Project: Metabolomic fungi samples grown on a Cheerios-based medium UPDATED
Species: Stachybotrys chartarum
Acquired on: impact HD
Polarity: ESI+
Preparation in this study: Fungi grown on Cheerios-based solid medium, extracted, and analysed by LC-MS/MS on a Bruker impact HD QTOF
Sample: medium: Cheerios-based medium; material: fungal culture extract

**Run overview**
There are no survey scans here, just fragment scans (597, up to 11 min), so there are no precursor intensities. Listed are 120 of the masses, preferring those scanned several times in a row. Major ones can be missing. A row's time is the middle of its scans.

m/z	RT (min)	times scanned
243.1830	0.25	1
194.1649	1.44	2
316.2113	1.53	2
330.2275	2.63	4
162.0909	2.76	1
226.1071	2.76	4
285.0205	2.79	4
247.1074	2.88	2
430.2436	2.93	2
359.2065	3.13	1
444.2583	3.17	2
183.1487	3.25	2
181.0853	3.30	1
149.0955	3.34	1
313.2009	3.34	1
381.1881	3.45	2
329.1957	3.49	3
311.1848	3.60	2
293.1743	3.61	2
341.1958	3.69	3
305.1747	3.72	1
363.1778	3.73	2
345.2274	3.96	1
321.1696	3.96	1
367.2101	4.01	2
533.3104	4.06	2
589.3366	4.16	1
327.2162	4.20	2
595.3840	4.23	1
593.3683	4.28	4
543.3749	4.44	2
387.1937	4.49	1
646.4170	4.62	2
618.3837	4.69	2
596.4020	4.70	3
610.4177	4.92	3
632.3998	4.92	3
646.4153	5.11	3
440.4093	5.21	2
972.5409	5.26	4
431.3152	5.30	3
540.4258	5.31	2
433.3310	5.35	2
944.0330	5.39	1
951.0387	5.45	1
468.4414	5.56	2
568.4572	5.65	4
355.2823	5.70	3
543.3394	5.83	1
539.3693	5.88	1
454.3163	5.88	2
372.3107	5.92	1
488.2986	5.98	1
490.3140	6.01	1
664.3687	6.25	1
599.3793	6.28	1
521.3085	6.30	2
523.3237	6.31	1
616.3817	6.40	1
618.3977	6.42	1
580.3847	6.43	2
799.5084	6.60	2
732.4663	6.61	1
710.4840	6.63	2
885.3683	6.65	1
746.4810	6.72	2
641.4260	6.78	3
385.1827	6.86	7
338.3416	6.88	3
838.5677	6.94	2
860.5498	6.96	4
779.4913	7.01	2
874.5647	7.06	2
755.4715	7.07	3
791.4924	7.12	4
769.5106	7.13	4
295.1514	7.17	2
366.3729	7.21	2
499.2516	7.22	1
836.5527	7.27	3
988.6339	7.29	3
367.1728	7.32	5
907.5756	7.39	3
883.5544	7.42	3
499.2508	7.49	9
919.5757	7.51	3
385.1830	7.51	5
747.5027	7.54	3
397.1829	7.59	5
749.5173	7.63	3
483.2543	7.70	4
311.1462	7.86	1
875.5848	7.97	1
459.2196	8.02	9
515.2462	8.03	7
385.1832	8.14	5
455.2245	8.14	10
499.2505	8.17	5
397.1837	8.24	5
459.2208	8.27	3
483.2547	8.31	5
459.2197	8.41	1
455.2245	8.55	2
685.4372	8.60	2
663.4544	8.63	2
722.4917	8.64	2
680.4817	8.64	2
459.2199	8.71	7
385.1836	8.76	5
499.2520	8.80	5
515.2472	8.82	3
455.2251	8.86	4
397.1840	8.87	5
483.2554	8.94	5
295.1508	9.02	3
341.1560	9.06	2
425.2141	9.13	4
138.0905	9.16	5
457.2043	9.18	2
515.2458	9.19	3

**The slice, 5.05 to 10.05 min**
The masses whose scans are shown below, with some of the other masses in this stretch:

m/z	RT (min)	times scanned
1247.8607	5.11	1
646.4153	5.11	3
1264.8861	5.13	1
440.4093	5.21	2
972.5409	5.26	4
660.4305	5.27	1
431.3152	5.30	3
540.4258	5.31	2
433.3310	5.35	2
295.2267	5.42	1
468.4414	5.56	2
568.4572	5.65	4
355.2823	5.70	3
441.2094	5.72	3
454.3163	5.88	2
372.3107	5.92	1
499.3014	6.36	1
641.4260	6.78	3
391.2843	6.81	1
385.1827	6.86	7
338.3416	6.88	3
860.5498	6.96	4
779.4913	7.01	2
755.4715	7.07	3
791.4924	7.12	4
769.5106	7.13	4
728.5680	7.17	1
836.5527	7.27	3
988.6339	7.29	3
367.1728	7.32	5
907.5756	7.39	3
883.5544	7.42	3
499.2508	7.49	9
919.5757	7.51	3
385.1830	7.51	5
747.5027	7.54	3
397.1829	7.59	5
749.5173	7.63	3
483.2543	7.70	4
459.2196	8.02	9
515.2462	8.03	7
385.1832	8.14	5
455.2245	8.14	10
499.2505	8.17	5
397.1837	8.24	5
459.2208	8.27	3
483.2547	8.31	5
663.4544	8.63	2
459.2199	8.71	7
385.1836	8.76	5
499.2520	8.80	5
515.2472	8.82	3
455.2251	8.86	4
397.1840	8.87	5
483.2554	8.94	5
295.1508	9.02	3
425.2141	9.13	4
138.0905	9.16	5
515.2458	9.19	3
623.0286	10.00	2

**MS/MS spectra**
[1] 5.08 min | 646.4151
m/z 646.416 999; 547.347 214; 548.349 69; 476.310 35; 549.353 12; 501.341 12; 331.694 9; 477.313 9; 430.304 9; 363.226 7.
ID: C32H57N5NaO7+; most likely C32H57N5O7 as [M+Na]+. No structure assigned. Another ion of the same compound would help confirm this. (p = 0.80)

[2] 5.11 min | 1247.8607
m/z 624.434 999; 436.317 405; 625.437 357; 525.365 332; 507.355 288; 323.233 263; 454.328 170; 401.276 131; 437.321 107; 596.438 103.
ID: Appears at about the same time as scan 1, and the two masses fit one molecule, C32H57N5O7, as [M+Na]+ there and [2M+H]+ here. That would make the ion C64H115N10O14+.

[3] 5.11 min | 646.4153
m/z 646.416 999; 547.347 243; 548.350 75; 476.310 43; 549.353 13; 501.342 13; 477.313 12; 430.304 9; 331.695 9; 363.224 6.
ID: C32H57N5NaO7+; most likely C32H57N5O7 as [M+Na]+. No structure assigned. Another ion of the same compound would help confirm this. (p = 0.84)

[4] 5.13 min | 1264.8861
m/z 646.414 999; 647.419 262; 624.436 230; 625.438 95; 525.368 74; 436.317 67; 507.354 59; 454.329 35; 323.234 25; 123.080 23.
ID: Comes out with scan 1, and together they fit one molecule, C32H57N5O7, as [M+Na]+ there and [2M+NH4]+ here. The ion is then C64H118N11O14+.

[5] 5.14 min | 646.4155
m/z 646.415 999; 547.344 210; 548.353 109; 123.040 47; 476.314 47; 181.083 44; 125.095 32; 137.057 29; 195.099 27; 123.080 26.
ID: Best ion formula, uncertain: C32H57N5NaO7+. Another ion of the same compound would help confirm this. (p = 0.70).
Peak formulas, by exact mass:
  137.057: C6H10NaO2+
  195.099: C9H16NaO3+
  646.415: precursor

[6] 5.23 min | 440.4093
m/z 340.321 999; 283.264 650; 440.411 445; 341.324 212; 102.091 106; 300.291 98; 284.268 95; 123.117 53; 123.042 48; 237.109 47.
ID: C27H54NO3+; most likely C27H53NO3 as [M+H]+. No structure assigned. (p = 0.91).
Peak formulas, by exact mass:
  102.091: C5H12NO+
  123.117: C9H15+
  283.264: C18H35O2+
  300.291: C18H38NO2+
  340.321: C21H42NO2+
  440.411: precursor
Possible structures for C27H53NO3 [M+H]+ (probability):
  CCCCCCCCCCCCCCCC(=O)OCCN1C(C)(C)CC(O)CC1(C)C (in silico): 20%
  something else: 80%

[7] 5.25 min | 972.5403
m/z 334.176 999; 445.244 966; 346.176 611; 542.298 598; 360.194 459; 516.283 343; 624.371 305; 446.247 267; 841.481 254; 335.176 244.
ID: No formula scored well. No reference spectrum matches.

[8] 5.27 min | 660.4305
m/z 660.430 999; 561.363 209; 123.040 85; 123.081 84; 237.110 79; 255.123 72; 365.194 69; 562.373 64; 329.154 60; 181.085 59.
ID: [M+Na]+ of C33H59N5O7; a weak lead is Isariin, CCCCCCCCCC1CC(=O)NCC(=O)NC(C(C)C)C(=O)NC(CC(C)C)C(=O)NC(C)C(=O)NC(C(C)C)C(=O)O1 or something close to it. (p = 0.51). Class: Peptidomimetics. A better scan would help confirm this.
Peak formulas, by exact mass:
  181.085: C10H13O3+
  660.430: precursor
Possible structures for C33H59N5O7 [M+Na]+ (probability):
  Isariin, CCCCCCCCCC1CC(=O)NCC(=O)NC(C(C)C)C(=O)NC(CC(C)C)C(=O)NC(C)C(=O)NC(C(C)C)C(=O)O1: 13%
  CCCCCCCC(C)C1CC(=O)NCC(=O)NC(C(C)C)C(=O)NC(CC(C)C)C(=O)NC(C)C(=O)NC(C(C)C)C(=O)O1 (in silico): 4%
  something else: 83%

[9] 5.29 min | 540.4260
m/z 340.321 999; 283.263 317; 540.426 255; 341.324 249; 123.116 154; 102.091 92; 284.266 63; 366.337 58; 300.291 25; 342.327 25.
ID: C31H58NO6+; most likely C31H57NO6 as [M+H]+. No structure assigned. (p = 0.81). Class: Fatty Acyls.
Peak formulas, by exact mass:
  102.091: C5H12NO+
  123.116: C9H15+
  283.263: C18H35O2+
  340.321: C21H42NO2+
  366.337: C23H44NO2+
  540.426: precursor
Possible structures for C31H57NO6 [M+H]+ (probability):
  CCCCCCCCCCCCCCCC(=O)OCCN1C(C)(C)CC(OC(=O)CCC(=O)O)CC1(C)C (in silico): 23%
  something else: 77%

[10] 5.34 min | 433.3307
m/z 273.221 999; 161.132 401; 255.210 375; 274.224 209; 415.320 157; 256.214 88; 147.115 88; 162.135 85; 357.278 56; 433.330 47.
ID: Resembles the [M+H]+ spectrum of Tigogenin (CC1CCC2(OC1)OC1CC3C4CCC5CC(O)CCC5(C)C4CCC3(C)C1C2C, m/z 417.3363); the precursor differs by +O. So [M+H]+ of C27H44O4. Treat the relationship as a lead only.
Peak formulas, by exact mass:
  147.115: C11H15+
  161.132: C12H17+
  255.210: C19H27+
  273.221: C19H29O+
  433.330: precursor

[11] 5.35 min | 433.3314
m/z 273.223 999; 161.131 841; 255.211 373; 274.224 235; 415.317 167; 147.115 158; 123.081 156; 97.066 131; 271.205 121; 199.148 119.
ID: C27H45O4+; most likely C27H44O4 as [M+H]+. No structure assigned. (p = 0.88).
Peak formulas, by exact mass:
  147.115: C11H15+
  161.131: C12H17+
  199.148: C15H19+
  255.211: C19H27+
  271.205: C19H27O+
  415.317: C27H43O3+ loss of H2O

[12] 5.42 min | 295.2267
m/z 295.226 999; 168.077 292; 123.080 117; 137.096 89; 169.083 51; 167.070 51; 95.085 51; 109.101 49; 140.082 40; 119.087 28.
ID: C18H31O3+; most likely C18H30O3 as [M+H]+. No structure assigned. (p = 0.96).
Peak formulas, by exact mass:
  95.085: C7H11+
  109.101: C8H13+
  137.096: C9H13O+
  167.070: C9H11O3+
  168.077: C9H12O3+•
  295.226: precursor

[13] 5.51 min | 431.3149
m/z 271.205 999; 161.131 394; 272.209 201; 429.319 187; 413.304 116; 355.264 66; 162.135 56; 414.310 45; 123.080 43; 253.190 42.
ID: C27H43O4+; most likely C27H42O4 as [M+H]+. No structure assigned. (p = 0.96). Class: Steroids and steroid derivatives.
Peak formulas, by exact mass:
  161.131: C12H17+
  271.205: C19H27O+
  355.264: C24H35O2+ loss of C3H8O2
  413.304: C27H41O3+ loss of H2O

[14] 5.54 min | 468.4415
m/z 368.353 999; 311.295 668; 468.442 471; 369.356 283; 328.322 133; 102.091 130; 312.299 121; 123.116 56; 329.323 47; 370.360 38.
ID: [M+H]+ of C29H57NO3; a weak lead is CCCCCCCCCCCCCCCCCC(=O)OCCN1C(C)(C)CC(O)CC1(C)C or something close to it. (p = 0.63). Class: Fatty Acyls.
Peak formulas, by exact mass:
  102.091: C5H12NO+
  123.116: C9H15+
  311.295: C20H39O2+
  328.322: C20H42NO2+
  368.353: C23H46NO2+
  468.442: precursor

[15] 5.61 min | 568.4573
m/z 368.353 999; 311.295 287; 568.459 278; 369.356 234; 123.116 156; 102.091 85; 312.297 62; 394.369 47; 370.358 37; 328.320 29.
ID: C33H62NO6+; most likely C33H61NO6 as [M+H]+. No structure assigned. (p = 0.85).
Peak formulas, by exact mass:
  102.091: C5H12NO+
  123.116: C9H15+
  311.295: C20H39O2+
  368.353: C23H46NO2+
  394.369: C25H48NO2+
  568.459: precursor
Possible structures for C33H61NO6 [M+H]+ (probability):
  CCCCCCCCCCCCCCCCCC(=O)OCCN1C(C)(C)CC(OC(=O)CCC(=O)O)CC1(C)C (in silico): 21%
  something else: 79%

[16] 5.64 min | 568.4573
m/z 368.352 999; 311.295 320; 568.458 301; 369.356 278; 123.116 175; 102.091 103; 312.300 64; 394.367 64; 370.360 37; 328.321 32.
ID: C33H62NO6+; most likely C33H61NO6 as [M+H]+. No structure assigned. (p = 0.83).
Peak formulas, by exact mass:
  102.091: C5H12NO+
  123.116: C9H15+
  311.295: C20H39O2+
  368.352: C23H46NO2+
  394.367: C25H48NO2+
  568.458: precursor
Possible structures for C33H61NO6 [M+H]+ (probability):
  CCCCCCCCCCCCCCCCCC(=O)OCCN1C(C)(C)CC(OC(=O)CCC(=O)O)CC1(C)C (in silico): 21%
  something else: 79%

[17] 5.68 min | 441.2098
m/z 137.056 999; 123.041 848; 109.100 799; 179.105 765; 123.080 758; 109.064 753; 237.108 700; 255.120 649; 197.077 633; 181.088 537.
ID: No formula scored well. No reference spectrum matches.

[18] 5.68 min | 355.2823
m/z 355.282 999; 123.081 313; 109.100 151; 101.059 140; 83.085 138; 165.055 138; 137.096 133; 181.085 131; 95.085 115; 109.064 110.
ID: Best ion formula, uncertain: C21H39O4+. A better scan would help confirm this. (p = 0.79).
Peak formulas, by exact mass:
  83.085: C6H11+
  95.085: C7H11+
  101.059: C5H9O2+
  109.064: C7H9O+
  109.100: C8H13+
  137.096: C9H13O+
  181.085: C10H13O3+
  355.282: precursor

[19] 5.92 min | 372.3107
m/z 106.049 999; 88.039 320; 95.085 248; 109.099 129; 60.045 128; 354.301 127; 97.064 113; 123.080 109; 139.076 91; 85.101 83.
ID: Level 3: C21H41NO4 | [M+H]+ | Ser-C18:0 or isomer | C(CCCCCCCCCCCCCCC)CC(=O)NC(CO)C(=O)O The spectrum does not place double bonds or branches.
Peak formulas, by exact mass:
  85.101: C6H13+
  88.039: C3H6NO2+
  95.085: C7H11+
  106.049: C3H8NO3+
  354.301: C21H40NO3+ loss of H2O

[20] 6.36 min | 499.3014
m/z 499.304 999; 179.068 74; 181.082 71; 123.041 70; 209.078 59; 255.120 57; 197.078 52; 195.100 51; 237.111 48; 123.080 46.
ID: Best ion formula, uncertain: C28H44NaO6+. A better scan would help confirm this. (p = 0.70).
Peak formulas, by exact mass:
  179.068: C8H12NaO3+
  197.078: C8H14NaO4+
  209.078: C9H14NaO4+
  237.111: C13H17O4+
  499.304: precursor

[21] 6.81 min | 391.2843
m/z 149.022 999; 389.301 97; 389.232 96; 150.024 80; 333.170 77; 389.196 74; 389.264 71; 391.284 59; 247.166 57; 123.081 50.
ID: C24H39O4+; most likely C24H38O4 as [M+H]+. No structure assigned. (p = 0.90). Class: Benzene and substituted derivatives.
Peak formulas, by exact mass:
  149.022: C8H5O3+
  391.284: precursor
Possible structures for C24H38O4 [M+H]+ (probability):
  Dioctyl Phthalate, CCCCCCCCOC(=O)c1ccccc1C(=O)OCCCCCCCC: 4%
  Di-n-2-propylpentylphthalate, CCCC(CCC)COC(=O)c1ccccc1C(=O)OCC(CCC)CCC: 3%
  1-O-pentyl 2-O-undecyl benzene-1,2-dicarboxylate, CCCCCCCCCCCOC(=O)c1ccccc1C(=O)OCCCCC (in silico): 3%
  something else: 90%

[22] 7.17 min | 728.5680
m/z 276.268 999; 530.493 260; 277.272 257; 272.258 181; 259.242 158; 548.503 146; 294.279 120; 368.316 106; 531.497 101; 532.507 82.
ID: [M+H]+ of HexCer 35:2;O3, C41H77NO9. (p = 0.92).
Peak formulas, by exact mass:
  259.242: C19H31+
  272.258: C16H34NO2+
  276.268: C19H34N+
  294.279: C19H36NO+
  368.316: C22H42NO3+
  530.493: C35H64NO2+
  532.507: C35H66NO2+
  548.503: C35H66NO3+

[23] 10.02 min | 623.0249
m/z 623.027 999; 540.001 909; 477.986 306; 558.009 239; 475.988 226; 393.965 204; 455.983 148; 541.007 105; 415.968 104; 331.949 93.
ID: Reads as inorganic or metal-containing ion. (p = 0.80)

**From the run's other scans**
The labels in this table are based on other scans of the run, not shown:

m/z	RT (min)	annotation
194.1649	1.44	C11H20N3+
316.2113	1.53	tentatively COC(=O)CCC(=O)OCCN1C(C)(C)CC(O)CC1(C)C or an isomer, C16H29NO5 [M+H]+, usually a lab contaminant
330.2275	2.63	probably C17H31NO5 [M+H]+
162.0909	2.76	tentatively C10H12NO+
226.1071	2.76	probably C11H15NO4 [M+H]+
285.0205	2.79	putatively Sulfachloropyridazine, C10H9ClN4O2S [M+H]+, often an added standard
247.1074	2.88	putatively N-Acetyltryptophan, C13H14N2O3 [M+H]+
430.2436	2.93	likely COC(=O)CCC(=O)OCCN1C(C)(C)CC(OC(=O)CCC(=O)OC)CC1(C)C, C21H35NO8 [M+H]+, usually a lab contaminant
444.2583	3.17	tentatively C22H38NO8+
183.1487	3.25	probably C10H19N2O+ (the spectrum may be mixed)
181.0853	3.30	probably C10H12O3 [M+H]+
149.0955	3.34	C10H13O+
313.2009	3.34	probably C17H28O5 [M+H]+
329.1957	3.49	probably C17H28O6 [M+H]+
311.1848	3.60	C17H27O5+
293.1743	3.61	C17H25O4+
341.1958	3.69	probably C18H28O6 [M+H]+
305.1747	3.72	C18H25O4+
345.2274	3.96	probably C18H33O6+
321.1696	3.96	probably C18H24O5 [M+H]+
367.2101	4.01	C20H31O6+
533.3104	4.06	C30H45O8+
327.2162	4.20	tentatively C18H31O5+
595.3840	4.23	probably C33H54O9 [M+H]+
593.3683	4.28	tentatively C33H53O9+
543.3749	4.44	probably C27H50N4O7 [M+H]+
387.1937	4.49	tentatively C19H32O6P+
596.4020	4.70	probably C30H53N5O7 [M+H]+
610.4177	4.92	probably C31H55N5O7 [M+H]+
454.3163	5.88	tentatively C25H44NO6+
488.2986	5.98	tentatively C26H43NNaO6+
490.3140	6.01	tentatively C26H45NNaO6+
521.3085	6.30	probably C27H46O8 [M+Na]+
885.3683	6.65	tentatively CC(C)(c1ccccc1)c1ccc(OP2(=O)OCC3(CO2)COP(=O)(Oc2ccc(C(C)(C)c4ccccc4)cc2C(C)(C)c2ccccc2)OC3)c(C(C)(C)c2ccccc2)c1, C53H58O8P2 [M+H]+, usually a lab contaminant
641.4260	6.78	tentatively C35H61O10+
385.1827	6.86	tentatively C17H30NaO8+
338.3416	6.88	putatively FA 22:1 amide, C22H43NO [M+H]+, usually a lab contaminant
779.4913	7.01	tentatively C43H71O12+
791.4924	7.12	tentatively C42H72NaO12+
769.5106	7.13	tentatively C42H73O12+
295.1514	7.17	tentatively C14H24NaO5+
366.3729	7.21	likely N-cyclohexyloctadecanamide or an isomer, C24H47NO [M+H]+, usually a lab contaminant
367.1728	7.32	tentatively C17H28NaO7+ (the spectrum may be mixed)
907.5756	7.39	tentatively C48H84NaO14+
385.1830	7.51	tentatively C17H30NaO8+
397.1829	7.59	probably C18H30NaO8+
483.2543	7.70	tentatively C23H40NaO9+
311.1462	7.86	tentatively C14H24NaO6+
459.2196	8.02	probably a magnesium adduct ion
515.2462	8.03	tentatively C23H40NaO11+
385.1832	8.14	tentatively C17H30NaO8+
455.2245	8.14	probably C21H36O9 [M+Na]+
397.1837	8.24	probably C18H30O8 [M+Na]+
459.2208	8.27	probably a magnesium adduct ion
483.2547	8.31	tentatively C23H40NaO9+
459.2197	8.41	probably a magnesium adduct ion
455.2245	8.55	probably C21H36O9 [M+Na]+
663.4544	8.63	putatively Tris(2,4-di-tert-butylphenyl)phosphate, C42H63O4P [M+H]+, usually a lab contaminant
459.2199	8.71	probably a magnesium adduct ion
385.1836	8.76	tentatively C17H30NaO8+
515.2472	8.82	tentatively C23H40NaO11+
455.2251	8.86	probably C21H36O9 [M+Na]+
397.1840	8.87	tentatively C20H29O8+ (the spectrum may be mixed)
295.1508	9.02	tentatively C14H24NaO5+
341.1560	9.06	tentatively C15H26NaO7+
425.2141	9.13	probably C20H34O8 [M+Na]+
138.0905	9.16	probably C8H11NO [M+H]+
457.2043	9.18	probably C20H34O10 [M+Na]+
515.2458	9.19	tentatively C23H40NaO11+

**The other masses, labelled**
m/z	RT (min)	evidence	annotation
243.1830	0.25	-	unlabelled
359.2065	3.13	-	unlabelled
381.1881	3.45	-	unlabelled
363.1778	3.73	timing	probably [M+Na]+ of the molecule that gives 341.1958 (C18H28O6)
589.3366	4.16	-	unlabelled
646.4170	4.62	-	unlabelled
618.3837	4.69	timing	probably [M+Na]+ of the molecule that gives 596.4020 (C30H53N5O7)
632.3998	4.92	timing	probably [M+Na]+ of the molecule that gives 610.4177 (C31H55N5O7)
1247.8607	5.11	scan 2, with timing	probably [2M+H]+ of the molecule that gives 646.4153 (C32H57N5O7)
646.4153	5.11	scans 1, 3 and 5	probably C32H57N5O7 [M+Na]+
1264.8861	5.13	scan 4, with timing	probably [2M+NH4]+ of the molecule that gives 646.4153 (C32H57N5O7)
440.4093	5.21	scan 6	probably C27H53NO3 [M+H]+
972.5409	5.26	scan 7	unlabelled
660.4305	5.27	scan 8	tentatively Isariin or an isomer, C33H59N5O7 [M+Na]+
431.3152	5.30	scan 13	probably C27H42O4 [M+H]+
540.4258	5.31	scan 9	probably C31H57NO6 [M+H]+
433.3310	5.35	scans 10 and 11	probably C27H44O4 [M+H]+
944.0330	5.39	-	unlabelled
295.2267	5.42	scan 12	probably C18H30O3 [M+H]+
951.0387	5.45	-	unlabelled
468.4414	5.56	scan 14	tentatively CCCCCCCCCCCCCCCCCC(=O)OCCN1C(C)(C)CC(O)CC1(C)C or an isomer, C29H57NO3 [M+H]+, usually a lab contaminant
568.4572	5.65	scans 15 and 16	probably C33H61NO6 [M+H]+
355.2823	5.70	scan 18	tentatively C21H39O4+
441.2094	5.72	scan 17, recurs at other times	unlabelled (perhaps background, or a peak's tail)
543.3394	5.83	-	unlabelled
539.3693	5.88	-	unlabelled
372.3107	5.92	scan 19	tentatively Ser-C18:0 or an isomer, C21H41NO4 [M+H]+
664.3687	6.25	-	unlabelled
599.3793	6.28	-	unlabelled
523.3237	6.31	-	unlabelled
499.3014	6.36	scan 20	tentatively C28H44NaO6+
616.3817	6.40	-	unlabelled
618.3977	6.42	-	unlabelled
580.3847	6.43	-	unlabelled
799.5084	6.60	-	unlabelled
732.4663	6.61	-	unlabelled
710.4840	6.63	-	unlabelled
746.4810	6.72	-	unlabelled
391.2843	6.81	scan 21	probably C24H38O4 [M+H]+
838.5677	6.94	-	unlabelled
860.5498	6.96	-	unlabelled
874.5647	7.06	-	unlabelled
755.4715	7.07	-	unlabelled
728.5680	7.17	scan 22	HexCer 35:2;O3, C41H77NO9 [M+H]+
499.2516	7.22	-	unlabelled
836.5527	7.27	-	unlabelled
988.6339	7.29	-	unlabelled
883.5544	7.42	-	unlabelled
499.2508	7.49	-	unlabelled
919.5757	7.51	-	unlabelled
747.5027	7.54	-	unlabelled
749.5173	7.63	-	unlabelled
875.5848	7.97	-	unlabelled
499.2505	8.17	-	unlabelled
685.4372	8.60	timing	probably [M+Na]+ of the molecule that gives 663.4544 (putatively Tris(2,4-di-tert-butylphenyl)phosphate), usually a lab contaminant
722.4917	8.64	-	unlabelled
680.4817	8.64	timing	probably [M+NH4]+ of the molecule that gives 663.4544 (putatively Tris(2,4-di-tert-butylphenyl)phosphate), usually a lab contaminant
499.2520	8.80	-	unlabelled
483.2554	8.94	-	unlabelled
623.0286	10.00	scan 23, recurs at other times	probably an inorganic or metal-containing ion (perhaps background, or a peak's tail)

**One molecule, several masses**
- At 3.69 min, 2 masses probably come from one molecule, C18H28O6: 341.1958 [M+H]+ and 363.1778 [M+Na]+.
- At 4.70 min, 2 masses probably come from one molecule, C30H53N5O7: 596.4020 [M+H]+ and 618.3837 [M+Na]+.
- At 4.92 min, 2 masses probably come from one molecule, C31H55N5O7: 610.4177 [M+H]+ and 632.3998 [M+Na]+.
- At 5.11 min, 3 masses probably come from one molecule, C32H57N5O7: 646.4153 [M+Na]+, 1247.8607 [2M+H]+ and 1264.8861 [2M+NH4]+.
- At 8.63 min, 3 masses probably come from one molecule, putatively Tris(2,4-di-tert-butylphenyl)phosphate (C42H63O4P), usually a lab contaminant: 663.4544 [M+H]+, 685.4372 [M+Na]+ and 680.4817 [M+NH4]+.